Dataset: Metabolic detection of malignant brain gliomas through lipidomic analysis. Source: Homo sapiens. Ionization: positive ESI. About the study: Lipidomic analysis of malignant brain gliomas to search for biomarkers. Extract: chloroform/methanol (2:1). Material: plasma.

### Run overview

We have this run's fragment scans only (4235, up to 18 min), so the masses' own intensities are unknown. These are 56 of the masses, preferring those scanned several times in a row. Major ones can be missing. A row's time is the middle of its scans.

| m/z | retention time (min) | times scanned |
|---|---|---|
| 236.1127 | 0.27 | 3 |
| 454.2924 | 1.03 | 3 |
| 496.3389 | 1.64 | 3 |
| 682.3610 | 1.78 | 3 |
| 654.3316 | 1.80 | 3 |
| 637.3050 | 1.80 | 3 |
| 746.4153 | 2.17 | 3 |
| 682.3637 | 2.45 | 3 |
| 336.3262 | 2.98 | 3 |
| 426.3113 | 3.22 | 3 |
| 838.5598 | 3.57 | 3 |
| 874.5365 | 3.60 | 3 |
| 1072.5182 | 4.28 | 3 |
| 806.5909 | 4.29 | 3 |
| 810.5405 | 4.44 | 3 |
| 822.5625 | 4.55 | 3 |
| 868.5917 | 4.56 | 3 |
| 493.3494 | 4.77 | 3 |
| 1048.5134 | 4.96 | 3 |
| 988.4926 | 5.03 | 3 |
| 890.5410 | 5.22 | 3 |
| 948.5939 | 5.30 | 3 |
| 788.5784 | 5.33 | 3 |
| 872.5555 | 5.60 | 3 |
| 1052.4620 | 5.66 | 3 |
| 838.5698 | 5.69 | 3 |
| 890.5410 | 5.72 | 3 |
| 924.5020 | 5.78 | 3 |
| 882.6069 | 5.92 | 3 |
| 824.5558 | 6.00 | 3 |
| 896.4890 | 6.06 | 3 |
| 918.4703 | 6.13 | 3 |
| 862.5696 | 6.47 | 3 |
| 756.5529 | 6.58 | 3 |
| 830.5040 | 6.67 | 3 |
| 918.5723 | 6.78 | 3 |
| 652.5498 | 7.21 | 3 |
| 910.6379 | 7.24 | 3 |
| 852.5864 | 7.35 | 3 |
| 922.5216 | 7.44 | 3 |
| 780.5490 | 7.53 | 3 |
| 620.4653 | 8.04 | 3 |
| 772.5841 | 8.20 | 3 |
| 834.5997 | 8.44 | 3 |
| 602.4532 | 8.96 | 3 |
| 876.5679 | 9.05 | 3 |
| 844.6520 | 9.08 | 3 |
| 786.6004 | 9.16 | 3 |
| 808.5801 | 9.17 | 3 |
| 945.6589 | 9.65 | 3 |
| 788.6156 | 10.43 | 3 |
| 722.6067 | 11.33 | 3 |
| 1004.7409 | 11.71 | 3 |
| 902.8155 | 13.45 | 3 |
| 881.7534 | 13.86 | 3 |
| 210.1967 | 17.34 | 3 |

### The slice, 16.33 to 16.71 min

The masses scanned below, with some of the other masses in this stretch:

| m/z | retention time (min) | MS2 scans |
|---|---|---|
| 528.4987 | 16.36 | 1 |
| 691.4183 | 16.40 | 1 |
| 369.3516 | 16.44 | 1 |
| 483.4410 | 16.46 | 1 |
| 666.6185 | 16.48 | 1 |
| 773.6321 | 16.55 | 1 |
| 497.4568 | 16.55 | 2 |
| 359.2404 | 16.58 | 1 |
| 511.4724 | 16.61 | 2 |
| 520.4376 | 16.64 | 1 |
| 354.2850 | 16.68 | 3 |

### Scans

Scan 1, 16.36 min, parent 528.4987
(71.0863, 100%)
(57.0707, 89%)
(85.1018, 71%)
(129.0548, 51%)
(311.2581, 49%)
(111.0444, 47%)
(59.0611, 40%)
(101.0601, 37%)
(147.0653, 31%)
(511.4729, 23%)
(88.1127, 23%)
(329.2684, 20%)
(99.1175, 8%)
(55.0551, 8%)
The ion is C32H66NO4+. Class: Fatty Acyls.
Annotated peaks: 55.0551 = C4H7+; 57.0707 = C4H9+; 71.0863 = C5H11+; 85.1018 = C6H13+; 99.1175 = C7H15+; 101.0601 = C5H9O2+; 111.0444 = C6H7O2+; 129.0548 = C6H9O3+; 147.0653 = C6H11O4+; 329.2684 = C19H37O4+ (C13H29N lost); 511.4729 = C32H63O4+ (NH3 lost)

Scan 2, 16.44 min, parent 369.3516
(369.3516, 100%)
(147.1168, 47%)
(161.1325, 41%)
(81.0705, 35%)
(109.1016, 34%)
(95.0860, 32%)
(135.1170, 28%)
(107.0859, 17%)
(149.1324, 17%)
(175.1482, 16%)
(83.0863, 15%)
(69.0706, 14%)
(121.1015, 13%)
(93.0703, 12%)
The ion is C27H45+. Class: Steroids and steroid derivatives. May be an in-source fragment.
Annotated peaks: 69.0706 = C5H9+; 81.0705 = C6H9+; 83.0863 = C6H11+; 93.0703 = C7H9+; 95.0860 = C7H11+; 107.0859 = C8H11+; 109.1016 = C8H13+; 121.1015 = C9H13+; 135.1170 = C10H15+; 147.1168 = C11H15+; 149.1324 = C11H17+; 161.1325 = C12H17+; 175.1482 = C13H19+ (C14H26 lost); 369.3516 = C27H45+ precursor

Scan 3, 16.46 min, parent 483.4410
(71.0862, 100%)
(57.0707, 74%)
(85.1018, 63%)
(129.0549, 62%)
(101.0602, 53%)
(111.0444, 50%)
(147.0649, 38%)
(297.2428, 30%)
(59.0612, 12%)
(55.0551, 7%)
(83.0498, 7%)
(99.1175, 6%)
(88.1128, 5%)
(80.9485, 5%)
Likely formula C30H58O4 ([M+H]+, ion C30H59O4+). Class: Fatty Acyls.
Ranked candidates for C30H58O4 [M+H]+: 0.24 bis(10-methylundecyl) hexanedioate, CC(C)CCCCCCCCCOC(=O)CCCCC(=O)OCCCCCCCCCC(C)C; 0.09 didodecyl hexanedioate, CCCCCCCCCCCCOC(=O)CCCCC(=O)OCCCCCCCCCCCC; 0.05 bis(2-ethyldecyl) hexanedioate, CCCCCCCCC(CC)COC(=O)CCCCC(=O)OCC(CC)CCCCCCCC; 0.04 bis(2-butyloctyl) hexanedioate, CCCCCCC(CCCC)COC(=O)CCCCC(=O)OCC(CCCC)CCCCCC; 0.58 none of these
Annotated peaks: 55.0551 = C4H7+; 57.0707 = C4H9+; 71.0862 = C5H11+; 83.0498 = C5H7O+; 85.1018 = C6H13+; 99.1175 = C7H15+; 101.0602 = C5H9O2+; 111.0444 = C6H7O2+; 129.0549 = C6H9O3+; 147.0649 = C6H11O4+; 297.2428 = C18H33O3+ (C12H26O lost)

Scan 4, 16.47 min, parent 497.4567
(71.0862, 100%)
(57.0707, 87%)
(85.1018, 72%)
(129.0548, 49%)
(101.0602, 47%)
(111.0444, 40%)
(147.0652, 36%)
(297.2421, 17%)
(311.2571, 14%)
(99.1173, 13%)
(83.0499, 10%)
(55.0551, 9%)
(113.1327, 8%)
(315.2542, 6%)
The ion is C31H61O4+. Class: Fatty Acyls.
Annotated peaks: 55.0551 = C4H7+; 57.0707 = C4H9+; 71.0862 = C5H11+; 83.0499 = C5H7O+; 85.1018 = C6H13+; 99.1173 = C7H15+; 101.0602 = C5H9O2+; 111.0444 = C6H7O2+; 113.1327 = C8H17+; 129.0548 = C6H9O3+; 147.0652 = C6H11O4+; 297.2421 = C18H33O3+; 311.2571 = C19H35O3+ (C12H26O lost); 315.2542 = C18H35O4+ (C13H26 lost)

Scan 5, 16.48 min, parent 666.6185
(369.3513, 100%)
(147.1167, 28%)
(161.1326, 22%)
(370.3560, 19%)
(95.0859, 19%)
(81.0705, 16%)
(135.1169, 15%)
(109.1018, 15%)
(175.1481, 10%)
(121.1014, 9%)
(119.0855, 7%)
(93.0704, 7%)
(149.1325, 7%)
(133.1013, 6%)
Level 3: CE 18:2 | C45H76O2 | [M+NH4]+. Double-bond position and branching are not determined.
Annotated peaks: 81.0705 = C6H9+; 93.0704 = C7H9+; 95.0859 = C7H11+; 109.1018 = C8H13+; 119.0855 = C9H11+; 121.1014 = C9H13+; 133.1013 = C10H13+; 135.1169 = C10H15+; 147.1167 = C11H15+; 149.1325 = C11H17+; 161.1326 = C12H17+; 175.1481 = C13H19+; 369.3513 = C27H45+

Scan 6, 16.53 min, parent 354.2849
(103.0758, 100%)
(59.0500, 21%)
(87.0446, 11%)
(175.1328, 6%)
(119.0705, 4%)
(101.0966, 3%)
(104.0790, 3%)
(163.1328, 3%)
Likely formula C17H36O6 ([M+NH4]+, ion C17H40NO6+). Class: Organooxygen compounds.
Ranked candidates for C17H36O6 [M+NH4]+: 0.42 CCCCOCCOCCOCOCCOCCOCCCC; 0.58 none of these
Annotated peaks: 59.0500 = C3H7O+; 87.0446 = C4H7O2+; 103.0758 = C5H11O2+; 175.1328 = C9H19O3+

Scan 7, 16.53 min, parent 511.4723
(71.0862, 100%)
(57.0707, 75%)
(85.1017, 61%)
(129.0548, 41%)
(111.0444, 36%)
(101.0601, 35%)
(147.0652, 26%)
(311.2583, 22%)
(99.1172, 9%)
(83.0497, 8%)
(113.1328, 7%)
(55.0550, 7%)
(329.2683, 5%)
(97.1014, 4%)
The ion is C32H63O4+. Class: Fatty Acyls.
Annotated peaks: 55.0550 = C4H7+; 57.0707 = C4H9+; 71.0862 = C5H11+; 83.0497 = C5H7O+; 85.1017 = C6H13+; 97.1014 = C7H13+; 99.1172 = C7H15+; 101.0601 = C5H9O2+; 111.0444 = C6H7O2+; 113.1328 = C8H17+; 129.0548 = C6H9O3+; 147.0652 = C6H11O4+; 311.2583 = C19H35O3+; 329.2683 = C19H37O4+ (C13H26 lost)

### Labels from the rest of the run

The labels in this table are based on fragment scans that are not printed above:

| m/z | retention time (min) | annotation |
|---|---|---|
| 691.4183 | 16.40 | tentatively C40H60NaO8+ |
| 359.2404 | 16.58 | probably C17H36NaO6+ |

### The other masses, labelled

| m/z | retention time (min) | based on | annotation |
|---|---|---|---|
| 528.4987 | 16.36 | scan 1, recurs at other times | C32H66NO4+ (perhaps background, or a peak's tail) |
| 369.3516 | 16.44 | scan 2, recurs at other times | C27H45+ (perhaps background, or a peak's tail) |
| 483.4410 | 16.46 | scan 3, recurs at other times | probably C30H58O4 [M+H]+ (perhaps background, or a peak's tail) |
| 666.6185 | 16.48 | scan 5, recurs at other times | CE 18:2, C45H76O2 [M+NH4]+ (perhaps background, or a peak's tail) |
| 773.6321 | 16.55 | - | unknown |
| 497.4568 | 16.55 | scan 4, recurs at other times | C31H61O4+ (perhaps background, or a peak's tail) |
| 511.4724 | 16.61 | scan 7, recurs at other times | C32H63O4+ (perhaps background, or a peak's tail) |
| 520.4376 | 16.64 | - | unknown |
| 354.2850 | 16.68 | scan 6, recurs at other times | probably C17H36O6 [M+NH4]+ (perhaps background, or a peak's tail) |